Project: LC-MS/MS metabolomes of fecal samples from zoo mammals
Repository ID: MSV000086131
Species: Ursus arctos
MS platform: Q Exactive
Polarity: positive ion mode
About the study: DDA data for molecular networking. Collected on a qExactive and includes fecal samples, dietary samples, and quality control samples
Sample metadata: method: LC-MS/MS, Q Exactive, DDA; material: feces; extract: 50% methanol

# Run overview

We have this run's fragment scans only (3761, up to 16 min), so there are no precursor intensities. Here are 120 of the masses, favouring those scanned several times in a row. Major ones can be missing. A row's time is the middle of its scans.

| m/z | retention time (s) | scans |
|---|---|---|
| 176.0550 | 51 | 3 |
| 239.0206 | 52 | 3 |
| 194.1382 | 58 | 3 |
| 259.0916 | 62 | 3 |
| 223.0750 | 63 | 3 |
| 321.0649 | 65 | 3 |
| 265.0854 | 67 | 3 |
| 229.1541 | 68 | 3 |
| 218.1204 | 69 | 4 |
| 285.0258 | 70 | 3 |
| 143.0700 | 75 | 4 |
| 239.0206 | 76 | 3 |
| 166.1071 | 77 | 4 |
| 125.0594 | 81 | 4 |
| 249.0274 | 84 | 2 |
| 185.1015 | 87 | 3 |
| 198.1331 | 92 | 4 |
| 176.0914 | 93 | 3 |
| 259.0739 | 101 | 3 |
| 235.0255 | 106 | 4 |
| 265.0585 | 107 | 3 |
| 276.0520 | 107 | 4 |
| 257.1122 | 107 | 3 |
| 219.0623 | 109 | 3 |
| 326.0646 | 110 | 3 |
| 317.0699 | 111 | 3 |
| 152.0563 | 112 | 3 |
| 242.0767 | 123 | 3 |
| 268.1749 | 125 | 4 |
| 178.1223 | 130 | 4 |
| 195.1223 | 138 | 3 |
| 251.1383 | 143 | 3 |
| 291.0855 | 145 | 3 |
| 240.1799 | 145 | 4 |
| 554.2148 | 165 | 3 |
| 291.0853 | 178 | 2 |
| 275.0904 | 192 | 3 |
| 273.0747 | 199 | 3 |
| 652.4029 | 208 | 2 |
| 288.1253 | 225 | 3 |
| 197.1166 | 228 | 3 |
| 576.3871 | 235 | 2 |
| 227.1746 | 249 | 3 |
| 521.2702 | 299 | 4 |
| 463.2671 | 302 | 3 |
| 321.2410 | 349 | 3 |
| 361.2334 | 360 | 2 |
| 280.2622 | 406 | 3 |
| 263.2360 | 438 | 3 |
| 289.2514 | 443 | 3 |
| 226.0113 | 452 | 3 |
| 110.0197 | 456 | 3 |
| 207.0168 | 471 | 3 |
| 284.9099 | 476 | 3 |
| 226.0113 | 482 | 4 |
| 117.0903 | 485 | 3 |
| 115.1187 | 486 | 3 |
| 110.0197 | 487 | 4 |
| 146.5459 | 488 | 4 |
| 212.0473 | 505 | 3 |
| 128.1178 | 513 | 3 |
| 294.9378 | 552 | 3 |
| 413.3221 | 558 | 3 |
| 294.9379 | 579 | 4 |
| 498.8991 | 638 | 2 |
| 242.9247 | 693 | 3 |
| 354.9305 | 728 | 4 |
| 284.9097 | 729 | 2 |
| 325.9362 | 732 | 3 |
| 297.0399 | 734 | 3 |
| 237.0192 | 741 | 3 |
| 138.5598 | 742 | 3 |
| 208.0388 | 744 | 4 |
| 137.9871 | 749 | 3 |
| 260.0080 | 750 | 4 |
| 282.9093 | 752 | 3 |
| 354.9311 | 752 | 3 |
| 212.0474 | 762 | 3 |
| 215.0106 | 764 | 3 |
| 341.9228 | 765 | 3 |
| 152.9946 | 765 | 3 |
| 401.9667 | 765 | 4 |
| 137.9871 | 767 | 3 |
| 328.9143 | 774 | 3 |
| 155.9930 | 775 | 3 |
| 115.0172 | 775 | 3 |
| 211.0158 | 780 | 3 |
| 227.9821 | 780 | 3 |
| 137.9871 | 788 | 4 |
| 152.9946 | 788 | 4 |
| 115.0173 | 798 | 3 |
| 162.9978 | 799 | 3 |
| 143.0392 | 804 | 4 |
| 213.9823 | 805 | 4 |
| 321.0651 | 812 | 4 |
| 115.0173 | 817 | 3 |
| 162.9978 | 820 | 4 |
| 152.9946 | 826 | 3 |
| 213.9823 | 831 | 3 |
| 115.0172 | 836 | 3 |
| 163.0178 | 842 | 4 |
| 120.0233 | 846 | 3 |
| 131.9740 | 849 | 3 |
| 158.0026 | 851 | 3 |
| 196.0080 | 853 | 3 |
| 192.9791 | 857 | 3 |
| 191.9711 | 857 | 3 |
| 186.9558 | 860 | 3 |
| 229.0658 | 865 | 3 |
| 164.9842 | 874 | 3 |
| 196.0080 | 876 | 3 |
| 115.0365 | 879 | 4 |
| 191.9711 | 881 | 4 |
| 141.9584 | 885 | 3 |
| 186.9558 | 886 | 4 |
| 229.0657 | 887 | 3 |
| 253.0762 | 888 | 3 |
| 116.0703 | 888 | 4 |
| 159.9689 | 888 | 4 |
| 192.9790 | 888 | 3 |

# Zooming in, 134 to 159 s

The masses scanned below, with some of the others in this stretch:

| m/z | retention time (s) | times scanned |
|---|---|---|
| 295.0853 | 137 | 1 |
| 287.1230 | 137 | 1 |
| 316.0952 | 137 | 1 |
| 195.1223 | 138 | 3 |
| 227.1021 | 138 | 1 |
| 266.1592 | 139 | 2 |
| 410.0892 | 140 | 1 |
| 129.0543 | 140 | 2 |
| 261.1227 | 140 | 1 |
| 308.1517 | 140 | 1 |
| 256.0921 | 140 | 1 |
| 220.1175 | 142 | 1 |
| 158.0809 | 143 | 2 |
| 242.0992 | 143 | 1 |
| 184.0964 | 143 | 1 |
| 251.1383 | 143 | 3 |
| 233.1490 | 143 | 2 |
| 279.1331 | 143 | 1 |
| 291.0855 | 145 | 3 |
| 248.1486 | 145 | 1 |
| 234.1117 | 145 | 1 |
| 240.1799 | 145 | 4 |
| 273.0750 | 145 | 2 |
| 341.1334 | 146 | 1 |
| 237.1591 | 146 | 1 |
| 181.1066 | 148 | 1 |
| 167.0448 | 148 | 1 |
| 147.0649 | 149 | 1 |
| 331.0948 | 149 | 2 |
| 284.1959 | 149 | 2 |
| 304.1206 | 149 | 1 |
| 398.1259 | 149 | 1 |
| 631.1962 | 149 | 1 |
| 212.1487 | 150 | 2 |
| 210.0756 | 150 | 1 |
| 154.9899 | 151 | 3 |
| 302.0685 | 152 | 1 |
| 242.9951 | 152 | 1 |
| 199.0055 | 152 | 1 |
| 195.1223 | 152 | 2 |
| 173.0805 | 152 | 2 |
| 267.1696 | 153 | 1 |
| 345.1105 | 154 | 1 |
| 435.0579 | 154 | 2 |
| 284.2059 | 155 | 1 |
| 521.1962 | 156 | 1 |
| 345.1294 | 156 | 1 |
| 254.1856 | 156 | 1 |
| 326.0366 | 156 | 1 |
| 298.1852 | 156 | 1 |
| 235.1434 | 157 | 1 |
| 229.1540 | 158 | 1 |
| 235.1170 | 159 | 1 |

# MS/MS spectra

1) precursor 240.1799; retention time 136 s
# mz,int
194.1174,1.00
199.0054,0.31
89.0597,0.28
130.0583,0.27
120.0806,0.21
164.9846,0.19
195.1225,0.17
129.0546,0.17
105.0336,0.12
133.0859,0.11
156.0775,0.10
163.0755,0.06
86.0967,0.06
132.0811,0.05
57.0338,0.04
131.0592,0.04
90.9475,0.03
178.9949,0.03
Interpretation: Composition C10H26NO5+; not identified further. A better scan would help confirm this. Much of the strong signal is not assigned to this ion.

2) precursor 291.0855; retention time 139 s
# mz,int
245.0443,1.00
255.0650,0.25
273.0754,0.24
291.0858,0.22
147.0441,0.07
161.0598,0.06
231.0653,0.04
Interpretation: C15H15O6+; most likely C15H14O6 as [M+H]+. No structure assigned.
Peaks:
- 147.0441 = C9H7O2+ (C6H8O4 lost)
- 161.0598 = C10H9O2+ (C5H6O4 lost)
- 245.0443 = C13H9O5+ (C2H6O lost)
- 255.0650 = C15H11O4+ (2 H2O lost)
- 273.0754 = C15H13O5+ (H2O lost)
- 291.0858 = C15H15O6+ precursor

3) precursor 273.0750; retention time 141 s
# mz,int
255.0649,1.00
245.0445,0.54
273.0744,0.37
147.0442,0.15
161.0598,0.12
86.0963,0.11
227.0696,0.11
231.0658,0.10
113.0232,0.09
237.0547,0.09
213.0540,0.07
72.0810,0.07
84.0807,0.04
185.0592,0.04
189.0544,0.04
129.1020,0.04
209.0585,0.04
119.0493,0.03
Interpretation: Elutes with scan 2, and together they fit one molecule, C15H14O6, as [M+H]+ there and [M+H-H2O]+ here. The ion is then C15H13O5+.
Peaks:
- 113.0232 = C5H5O3+ (C10H8O2 lost)
- 147.0442 = C9H7O2+ (C6H6O3 lost)
- 161.0598 = C10H9O2+ (C5H4O3 lost)
- 185.0592 = C12H9O2+ (C3H4O3 lost)
- 213.0540 = C13H9O3+ (C2H4O2 lost)
- 227.0696 = C14H11O3+ (CH2O2 lost)
- 231.0658 = C13H11O4+ (C2H2O lost)
- 237.0547 = C15H9O3+ (2 H2O lost)
- 245.0445 = C13H9O5+ (C2H4 lost)
- 255.0649 = C15H11O4+ (H2O lost)
- 273.0744 = C15H13O5+ precursor

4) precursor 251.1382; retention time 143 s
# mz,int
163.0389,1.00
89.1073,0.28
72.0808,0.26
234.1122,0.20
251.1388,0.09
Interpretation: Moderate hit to Caffeoyl putrescin, C(N)CCCNC(=O)C=Cc1ccc(O)c(O)c1; C13H18N2O3 as [M+H]+. The formula is firmer than the structure.
Peaks:
- 72.0808 = C4H10N+ (C9H9NO3 lost)
- 89.1073 = C4H13N2+ (C9H6O3 lost)
- 163.0389 = C9H7O3+ (C4H12N2 lost)
- 234.1122 = C13H16NO3+ (NH3 lost)
- 251.1388 = C13H19N2O3+ precursor

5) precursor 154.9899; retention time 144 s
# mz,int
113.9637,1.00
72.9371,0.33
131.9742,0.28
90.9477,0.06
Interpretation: Likely inorganic or metal-containing ion.

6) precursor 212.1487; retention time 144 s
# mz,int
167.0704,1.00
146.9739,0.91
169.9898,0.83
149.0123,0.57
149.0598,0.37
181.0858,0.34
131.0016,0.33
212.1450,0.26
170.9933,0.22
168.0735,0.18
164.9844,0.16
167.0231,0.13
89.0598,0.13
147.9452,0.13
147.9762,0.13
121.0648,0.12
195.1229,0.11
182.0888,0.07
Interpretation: Ion formula probably C8H22NO5+. Another ion of the same compound would help confirm this. Much of the strong signal is not assigned to this ion.

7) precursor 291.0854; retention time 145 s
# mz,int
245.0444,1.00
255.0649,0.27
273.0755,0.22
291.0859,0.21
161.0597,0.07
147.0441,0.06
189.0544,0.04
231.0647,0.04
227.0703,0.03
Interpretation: C15H15O6+; most likely C15H14O6 as [M+H]+. No structure assigned.
Peaks:
- 147.0441 = C9H7O2+ (C6H8O4 lost)
- 161.0597 = C10H9O2+ (C5H6O4 lost)
- 189.0544 = C11H9O3+ (C4H6O3 lost)
- 245.0444 = C13H9O5+ (C2H6O lost)
- 255.0649 = C15H11O4+ (2 H2O lost)
- 273.0755 = C15H13O5+ (H2O lost)
- 291.0859 = C15H15O6+ precursor

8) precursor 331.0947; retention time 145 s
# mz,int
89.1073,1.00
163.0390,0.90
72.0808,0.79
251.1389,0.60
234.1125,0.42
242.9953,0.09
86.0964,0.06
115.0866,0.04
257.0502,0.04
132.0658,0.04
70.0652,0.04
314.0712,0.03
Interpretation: C13H19N2O6S+; most likely C13H18N2O6S as [M+H]+. No structure assigned. Likely class: Organic sulfuric acids and derivatives.
Peaks:
- 72.0808 = C4H10N+
- 86.0964 = C5H12N+
- 89.1073 = C4H13N2+
- 115.0866 = C5H11N2O+
- 163.0390 = C9H7O3+ (C4H12N2O3S lost)
- 234.1125 = C13H16NO3+ (H3NO3S lost)
- 242.9953 = C9H7O6S+ (C4H12N2 lost)
- 251.1389 = C13H19N2O3+ (SO3 lost)
Candidates for C13H18N2O6S [M+H]+, with the chance of each:
- NCCCCN=C(O)C=Cc1ccc(O)c(OS(=O)(=O)O)c1 (27%)
- something else (73%)

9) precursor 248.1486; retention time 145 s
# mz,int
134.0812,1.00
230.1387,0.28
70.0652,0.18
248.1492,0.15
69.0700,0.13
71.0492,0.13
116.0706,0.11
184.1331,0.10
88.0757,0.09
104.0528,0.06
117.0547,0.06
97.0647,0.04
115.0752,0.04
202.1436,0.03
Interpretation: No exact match. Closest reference: a known compound, CCCC(O)CC(=O)NC(CCO)C(=O)O ([M+H]+ 234.1336), shifted by +14.0157 (+CH2). Ion C11H22NO5+, neutral C11H21NO5. The scaffold is a hypothesis.
Peaks:
- 69.0700 = C5H9+ (C6H13NO5 lost)
- 70.0652 = C4H8N+ (C7H14O5 lost)
- 88.0757 = C4H10NO+ (C7H12O4 lost)
- 97.0647 = C6H9O+ (C5H13NO4 lost)
- 115.0752 = C6H11O2+ (C5H11NO3 lost)
- 116.0706 = C5H10NO2+ (C6H12O3 lost)
- 134.0812 = C5H12NO3+ (C6H10O2 lost)
- 184.1331 = C10H18NO2+ (CH2O2 + H2O lost)
- 230.1387 = C11H20NO4+ (H2O lost)
- 248.1492 = C11H22NO5+ precursor

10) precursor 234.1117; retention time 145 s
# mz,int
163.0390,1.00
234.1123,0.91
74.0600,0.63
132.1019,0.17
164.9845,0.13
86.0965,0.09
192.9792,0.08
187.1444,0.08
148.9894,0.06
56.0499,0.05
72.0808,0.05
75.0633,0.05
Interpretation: Comes out with scan 4, and the two masses fit one molecule, C13H18N2O3, as [M+H]+ there and [M+H-NH3]+ here. That would make the ion C13H16NO3+.
Peaks:
- 56.0499 = C3H6N+ (C10H10O3 lost)
- 72.0808 = C4H10N+ (C9H6O3 lost)
- 74.0600 = C3H8NO+ (C10H8O2 lost)
- 86.0965 = C5H12N+ (C8H4O3 lost)
- 163.0390 = C9H7O3+ (C4H9N lost)
- 234.1123 = C13H16NO3+ precursor

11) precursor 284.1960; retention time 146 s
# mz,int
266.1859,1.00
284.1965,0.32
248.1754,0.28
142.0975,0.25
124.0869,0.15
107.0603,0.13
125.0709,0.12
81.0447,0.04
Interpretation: C14H26N3O3+; most likely C14H25N3O3 as [M+H]+. No structure assigned.
Peaks:
- 107.0603 = C6H7N2+ (C8H19NO3 lost)
- 124.0869 = C6H10N3+ (C8H16O3 lost)
- 125.0709 = C6H9N2O+ (C8H17NO2 lost)
- 142.0975 = C6H12N3O+ (C8H14O2 lost)
- 248.1754 = C14H22N3O+ (2 H2O lost)
- 266.1859 = C14H24N3O2+ (H2O lost)
- 284.1965 = C14H26N3O3+ precursor
Candidates for C14H25N3O3 [M+H]+, with the chance of each:
- CCCCCC(O)CC(=O)NC(CO)Cc1cnc[nH]1 (in silico) (7%)
- CCC(O)CCCCC(=O)NC(CO)Cc1cnc[nH]1 (in silico) (3%)
- O=C(CCCCCCCO)NC(CO)Cc1cnc[nH]1 (in silico) (3%)
- something else (87%)

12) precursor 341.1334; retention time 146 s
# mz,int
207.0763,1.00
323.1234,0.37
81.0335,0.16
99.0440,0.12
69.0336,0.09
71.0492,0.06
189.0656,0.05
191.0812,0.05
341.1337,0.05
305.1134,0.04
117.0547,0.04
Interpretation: C15H21N2O7+; most likely C15H20N2O7 as [M+H]+. No structure assigned.
Peaks:
- 69.0336 = C4H5O+
- 71.0492 = C4H7O+
- 81.0335 = C5H5O+
- 99.0440 = C5H7O2+
- 117.0547 = C5H9O3+
- 189.0656 = C10H9N2O2+ (C5H12O5 lost)
- 191.0812 = C10H11N2O2+ (C5H10O5 lost)
- 207.0763 = C10H11N2O3+ (C5H10O4 lost)
- 305.1134 = C15H17N2O5+ (2 H2O lost)
- 323.1234 = C15H19N2O6+ (H2O lost)
- 341.1337 = C15H21N2O7+ precursor

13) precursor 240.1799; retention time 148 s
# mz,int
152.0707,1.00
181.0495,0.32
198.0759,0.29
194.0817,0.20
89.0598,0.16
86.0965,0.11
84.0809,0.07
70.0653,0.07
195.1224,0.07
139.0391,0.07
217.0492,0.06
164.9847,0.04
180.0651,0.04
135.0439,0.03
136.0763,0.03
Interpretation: Composition C10H26NO5+; not identified further. A better scan would help confirm this. Much of the strong signal is not assigned to this ion.

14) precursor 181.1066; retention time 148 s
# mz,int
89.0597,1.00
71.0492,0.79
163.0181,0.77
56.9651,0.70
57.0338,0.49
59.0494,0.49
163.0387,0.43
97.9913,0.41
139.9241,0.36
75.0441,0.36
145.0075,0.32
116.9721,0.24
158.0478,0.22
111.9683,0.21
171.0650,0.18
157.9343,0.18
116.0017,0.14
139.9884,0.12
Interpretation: C7H17O5+; most likely C7H16O5 as [M+H]+. No structure assigned.

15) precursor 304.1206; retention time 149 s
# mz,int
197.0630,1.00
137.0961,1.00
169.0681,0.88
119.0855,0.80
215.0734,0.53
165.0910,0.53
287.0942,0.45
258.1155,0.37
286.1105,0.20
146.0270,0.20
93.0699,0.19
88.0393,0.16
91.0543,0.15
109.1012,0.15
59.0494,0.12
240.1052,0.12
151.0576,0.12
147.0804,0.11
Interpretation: Composition C13H22NO5S+; not identified further.
Peaks:
- 59.0494 = C3H7O+
- 88.0393 = C3H6NO2+
- 91.0543 = C7H7+
- 93.0699 = C7H9+
- 109.1012 = C8H13+ (C5H9NO5S lost)
- 119.0855 = C9H11+ (C4H11NO5S lost)
- 137.0961 = C9H13O+ (C4H9NO4S lost)
- 146.0270 = C5H8NO2S+ (C8H14O3 lost)
- 147.0804 = C10H11O+
- 151.0576 = C9H11S+ (C4H11NO5 lost)
- 165.0910 = C10H13O2+ (C3H9NO3S lost)
- 169.0681 = C9H13OS+ (C4H9NO4 lost)
- 197.0630 = C10H13O2S+ (C3H9NO3 lost)
- 215.0734 = C10H15O3S+ (C3H7NO2 lost)
- 240.1052 = C12H18NO2S+ (CH2O2 + H2O lost)
- 258.1155 = C12H20NO3S+ (CH2O2 lost)
- 286.1105 = C13H20NO4S+ (H2O lost)
- 287.0942 = C13H19O5S+ (NH3 lost)

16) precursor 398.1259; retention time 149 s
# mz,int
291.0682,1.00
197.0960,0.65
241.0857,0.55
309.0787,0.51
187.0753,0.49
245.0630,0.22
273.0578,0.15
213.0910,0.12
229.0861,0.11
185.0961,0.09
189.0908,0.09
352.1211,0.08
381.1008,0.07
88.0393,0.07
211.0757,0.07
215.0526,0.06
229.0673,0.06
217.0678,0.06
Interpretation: Probably not a sample metabolite as such: calcium adduct ion, CaC14H30O8S+.

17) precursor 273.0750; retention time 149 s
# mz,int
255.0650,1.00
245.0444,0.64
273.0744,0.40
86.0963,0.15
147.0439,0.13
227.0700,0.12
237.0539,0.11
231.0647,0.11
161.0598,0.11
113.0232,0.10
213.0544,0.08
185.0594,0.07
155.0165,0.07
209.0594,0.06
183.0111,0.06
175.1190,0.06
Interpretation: Appears at about the same time as scan 2, and together they fit one molecule, C15H14O6, as [M+H]+ there and [M+H-H2O]+ here. The ion is then C15H13O5+.
Peaks:
- 113.0232 = C5H5O3+ (C10H8O2 lost)
- 147.0439 = C9H7O2+ (C6H6O3 lost)
- 161.0598 = C10H9O2+ (C5H4O3 lost)
- 185.0594 = C12H9O2+ (C3H4O3 lost)
- 209.0594 = C14H9O2+ (CH2O2 + H2O lost)
- 213.0544 = C13H9O3+ (C2H4O2 lost)
- 227.0700 = C14H11O3+ (CH2O2 lost)
- 231.0647 = C13H11O4+ (C2H2O lost)
- 237.0539 = C15H9O3+ (2 H2O lost)
- 245.0444 = C13H9O5+ (C2H4 lost)
- 255.0650 = C15H11O4+ (H2O lost)
- 273.0744 = C15H13O5+ precursor

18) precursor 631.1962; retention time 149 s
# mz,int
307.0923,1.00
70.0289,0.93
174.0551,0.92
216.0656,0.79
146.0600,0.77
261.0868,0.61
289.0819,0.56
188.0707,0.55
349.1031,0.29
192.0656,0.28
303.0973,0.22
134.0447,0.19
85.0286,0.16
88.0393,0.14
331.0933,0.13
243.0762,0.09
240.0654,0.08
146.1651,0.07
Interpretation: [M+H]+ of C26H34N2O16; a weak lead is O=C(O)CC(NC(=O)CC1C(=O)N(C2OC(CO)C(OC3OC(CO)C(O)C(O)C3O)C(O)C2O)c2ccccc21)C(=O)O or something close to it.
Peaks:
- 70.0289 = C3H4NO+
- 85.0286 = C4H5O2+
- 88.0393 = C3H6NO2+
- 134.0447 = C4H8NO4+
- 146.0600 = C9H8NO+
- 174.0551 = C10H8NO2+
- 188.0707 = C11H10NO2+
- 192.0656 = C10H10NO3+
- 216.0656 = C12H10NO3+
- 240.0654 = C14H10NO3+
- 243.0762 = C13H11N2O3+
- 261.0868 = C13H13N2O4+
- 289.0819 = C14H13N2O5+
- 303.0973 = C15H15N2O5+
- 307.0923 = C14H15N2O6+
- 331.0933 = C16H15N2O6+
- 349.1031 = C16H17N2O7+
Candidates for C26H34N2O16 [M+H]+, with the chance of each:
- O=C(O)CC(NC(=O)CC1C(=O)N(C2OC(CO)C(OC3OC(CO)C(O)C(O)C3O)C(O)C2O)c2ccccc21)C(=O)O (35%)
- something else (65%)

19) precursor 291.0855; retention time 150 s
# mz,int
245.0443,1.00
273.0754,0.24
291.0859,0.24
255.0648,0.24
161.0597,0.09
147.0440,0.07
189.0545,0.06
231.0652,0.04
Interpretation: C15H15O6+; most likely C15H14O6 as [M+H]+. No structure assigned.
Peaks:
- 147.0440 = C9H7O2+ (C6H8O4 lost)
- 161.0597 = C10H9O2+ (C5H6O4 lost)
- 189.0545 = C11H9O3+ (C4H6O3 lost)
- 231.0652 = C13H11O4+ (C2H4O2 lost)
- 245.0443 = C13H9O5+ (C2H6O lost)
- 255.0648 = C15H11O4+ (2 H2O lost)
- 273.0754 = C15H13O5+ (H2O lost)
- 291.0859 = C15H15O6+ precursor

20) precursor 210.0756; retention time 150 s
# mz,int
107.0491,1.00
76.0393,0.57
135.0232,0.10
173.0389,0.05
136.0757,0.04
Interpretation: [M+H]+ of C10H11NO4, probably 4-Hydroxyphenylacetylglycine, O=C(O)CNC(=O)Cc1ccc(O)cc1. Likely class: Carboxylic acids and derivatives.
Peaks:
- 76.0393 = C2H6NO2+ (C8H6O2 lost)
- 107.0491 = C7H7O+ hydroxybenzyl
Candidates for C10H11NO4 [M+H]+, with the chance of each:
- 4-Hydroxyphenylacetylglycine, O=C(O)CNC(=O)Cc1ccc(O)cc1 (77%)
- something else (23%)

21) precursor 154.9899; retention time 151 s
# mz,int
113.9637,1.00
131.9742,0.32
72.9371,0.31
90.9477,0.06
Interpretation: Likely inorganic or metal-containing ion.

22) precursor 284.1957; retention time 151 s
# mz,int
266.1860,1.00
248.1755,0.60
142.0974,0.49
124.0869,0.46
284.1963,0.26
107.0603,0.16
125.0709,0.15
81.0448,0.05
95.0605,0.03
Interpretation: C14H26N3O3+; most likely C14H25N3O3 as [M+H]+. No structure assigned.
Peaks:
- 81.0448 = C4H5N2+
- 107.0603 = C6H7N2+ (C8H19NO3 lost)
- 124.0869 = C6H10N3+ (C8H16O3 lost)
- 125.0709 = C6H9N2O+ (C8H17NO2 lost)
- 142.0974 = C6H12N3O+ (C8H14O2 lost)
- 248.1755 = C14H22N3O+ (2 H2O lost)
- 266.1860 = C14H24N3O2+ (H2O lost)
- 284.1963 = C14H26N3O3+ precursor
Candidates for C14H25N3O3 [M+H]+, with the chance of each:
- CCCCCC(O)CC(=O)NC(CO)Cc1cnc[nH]1 (in silico) (7%)
- CCC(O)CCCCC(=O)NC(CO)Cc1cnc[nH]1 (in silico) (3%)
- O=C(CCCCCCCO)NC(CO)Cc1cnc[nH]1 (in silico) (3%)
- something else (87%)

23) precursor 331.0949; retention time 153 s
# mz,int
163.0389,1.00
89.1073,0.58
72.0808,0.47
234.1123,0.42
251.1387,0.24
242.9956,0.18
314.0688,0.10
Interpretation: C13H19N2O6S+; most likely C13H18N2O6S as [M+H]+. No structure assigned. Likely class: Organic sulfuric acids and derivatives.
Peaks:
- 72.0808 = C4H10N+
- 89.1073 = C4H13N2+
- 163.0389 = C9H7O3+ (C4H12N2O3S lost)
- 234.1123 = C13H16NO3+ (H3NO3S lost)
- 242.9956 = C9H7O6S+ (C4H12N2 lost)
- 251.1387 = C13H19N2O3+ (SO3 lost)
- 314.0688 = C13H16NO6S+ (NH3 lost)
Candidates for C13H18N2O6S [M+H]+, with the chance of each:
- NCCCCN=C(O)C=Cc1ccc(O)c(OS(=O)(=O)O)c1 (27%)
- something else (73%)

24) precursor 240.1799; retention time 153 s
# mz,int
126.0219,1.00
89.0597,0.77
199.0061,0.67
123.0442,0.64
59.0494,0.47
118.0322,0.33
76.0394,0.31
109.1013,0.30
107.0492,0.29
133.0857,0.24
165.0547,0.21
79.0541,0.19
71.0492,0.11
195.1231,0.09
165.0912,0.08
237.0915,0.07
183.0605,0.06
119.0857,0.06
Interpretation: Composition C10H26NO5+; not identified further. A better scan would help confirm this.

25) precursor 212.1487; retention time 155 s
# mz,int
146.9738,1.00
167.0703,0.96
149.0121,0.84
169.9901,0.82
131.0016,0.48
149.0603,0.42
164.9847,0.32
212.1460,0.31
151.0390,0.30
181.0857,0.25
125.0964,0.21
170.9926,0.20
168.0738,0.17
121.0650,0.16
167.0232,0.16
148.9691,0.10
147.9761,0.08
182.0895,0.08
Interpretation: Ion formula probably C8H22NO5+. Another ion of the same compound would help confirm this. Much of the strong signal is not assigned to this ion.

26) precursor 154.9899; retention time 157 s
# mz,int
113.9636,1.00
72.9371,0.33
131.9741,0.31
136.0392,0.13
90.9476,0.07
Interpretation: Likely inorganic or metal-containing ion.

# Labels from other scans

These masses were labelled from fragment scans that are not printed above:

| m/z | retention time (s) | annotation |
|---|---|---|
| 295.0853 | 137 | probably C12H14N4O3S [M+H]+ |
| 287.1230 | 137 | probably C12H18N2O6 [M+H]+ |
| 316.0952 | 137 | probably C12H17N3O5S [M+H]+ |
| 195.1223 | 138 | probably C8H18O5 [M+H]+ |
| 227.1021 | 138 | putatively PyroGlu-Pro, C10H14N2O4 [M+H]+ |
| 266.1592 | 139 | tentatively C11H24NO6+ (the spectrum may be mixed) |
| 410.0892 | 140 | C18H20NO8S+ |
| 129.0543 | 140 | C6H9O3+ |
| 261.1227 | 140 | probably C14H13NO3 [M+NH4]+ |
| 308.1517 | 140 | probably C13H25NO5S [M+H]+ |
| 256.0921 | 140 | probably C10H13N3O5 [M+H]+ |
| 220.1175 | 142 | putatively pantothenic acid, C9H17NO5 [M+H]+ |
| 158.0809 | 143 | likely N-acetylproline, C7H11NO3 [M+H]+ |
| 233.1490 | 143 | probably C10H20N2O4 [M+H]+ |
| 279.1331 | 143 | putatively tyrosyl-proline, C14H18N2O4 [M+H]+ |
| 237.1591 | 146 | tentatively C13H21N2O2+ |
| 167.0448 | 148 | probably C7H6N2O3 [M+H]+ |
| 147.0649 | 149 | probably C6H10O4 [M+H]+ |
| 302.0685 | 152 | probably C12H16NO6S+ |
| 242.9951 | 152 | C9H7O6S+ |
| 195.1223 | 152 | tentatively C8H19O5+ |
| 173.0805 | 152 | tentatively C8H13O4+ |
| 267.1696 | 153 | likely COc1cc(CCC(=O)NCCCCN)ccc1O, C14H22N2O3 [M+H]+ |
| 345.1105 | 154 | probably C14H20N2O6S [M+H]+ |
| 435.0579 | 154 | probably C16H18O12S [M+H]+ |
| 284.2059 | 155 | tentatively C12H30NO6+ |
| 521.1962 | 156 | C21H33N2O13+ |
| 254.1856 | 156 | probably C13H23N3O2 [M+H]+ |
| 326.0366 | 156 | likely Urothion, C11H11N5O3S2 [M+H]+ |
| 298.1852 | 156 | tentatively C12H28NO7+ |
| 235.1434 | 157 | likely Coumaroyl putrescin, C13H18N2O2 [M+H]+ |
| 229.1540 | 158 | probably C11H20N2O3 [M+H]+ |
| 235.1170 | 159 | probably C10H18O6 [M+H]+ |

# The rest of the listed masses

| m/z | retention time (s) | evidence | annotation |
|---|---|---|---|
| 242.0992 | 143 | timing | probably [M+Na]+ of the molecule that gives 220.1175 (putatively pantothenic acid) |
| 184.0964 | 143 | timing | probably [M+H-2H2O]+ of the molecule that gives 220.1175 (putatively pantothenic acid) |
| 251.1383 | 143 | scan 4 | tentatively Caffeoyl putrescin or an isomer, C13H18N2O3 [M+H]+ |
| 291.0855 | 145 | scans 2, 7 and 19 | probably C15H14O6 [M+H]+ |
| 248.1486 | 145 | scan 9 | probably C11H21NO5 [M+H]+ |
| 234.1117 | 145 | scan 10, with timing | probably [M+H-NH3]+ of the molecule that gives 251.1383 (tentatively Caffeoyl putrescin or an isomer) |
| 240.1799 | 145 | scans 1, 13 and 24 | probably C10H26NO5+ (the spectrum may be mixed) |
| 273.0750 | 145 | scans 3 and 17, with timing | probably [M+H-H2O]+ of the molecule that gives 291.0855 (C15H14O6) |
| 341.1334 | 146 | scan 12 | probably C15H20N2O7 [M+H]+ |
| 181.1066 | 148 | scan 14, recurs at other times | probably C7H16O5 [M+H]+ (perhaps background, or a peak's tail) |
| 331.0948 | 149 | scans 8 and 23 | probably C13H18N2O6S [M+H]+ |
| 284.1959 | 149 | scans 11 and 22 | probably C14H25N3O3 [M+H]+ |
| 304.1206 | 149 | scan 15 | C13H22NO5S+ |
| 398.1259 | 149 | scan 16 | probably a calcium adduct ion |
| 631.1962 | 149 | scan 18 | tentatively O=C(O)CC(NC(=O)CC1C(=O)N(C2OC(CO)C(OC3OC(CO)C(O)C(O)C3O)C(O)C2O)c2ccccc21)C(=O)O or an isomer, C26H34N2O16 [M+H]+ |
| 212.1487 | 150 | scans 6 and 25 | tentatively C8H22NO5+ (the spectrum may be mixed) |
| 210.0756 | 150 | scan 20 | likely 4-Hydroxyphenylacetylglycine, C10H11NO4 [M+H]+ |
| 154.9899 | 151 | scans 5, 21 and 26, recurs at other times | probably an inorganic or metal-containing ion (perhaps background, or a peak's tail) |
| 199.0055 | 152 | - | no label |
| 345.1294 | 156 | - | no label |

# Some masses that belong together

- At 142 s, 3 masses probably come from one molecule, putatively pantothenic acid (C9H17NO5): 220.1175 [M+H]+, 242.0992 [M+Na]+ and 184.0964 [M+H-2H2O]+.
- At 143 s, 2 masses probably come from one molecule, tentatively Caffeoyl putrescin or an isomer (C13H18N2O3): 251.1383 [M+H]+ and 234.1117 [M+H-NH3]+.
- At 145 s, 2 masses probably come from one molecule, C15H14O6: 291.0855 [M+H]+ and 273.0750 [M+H-H2O]+.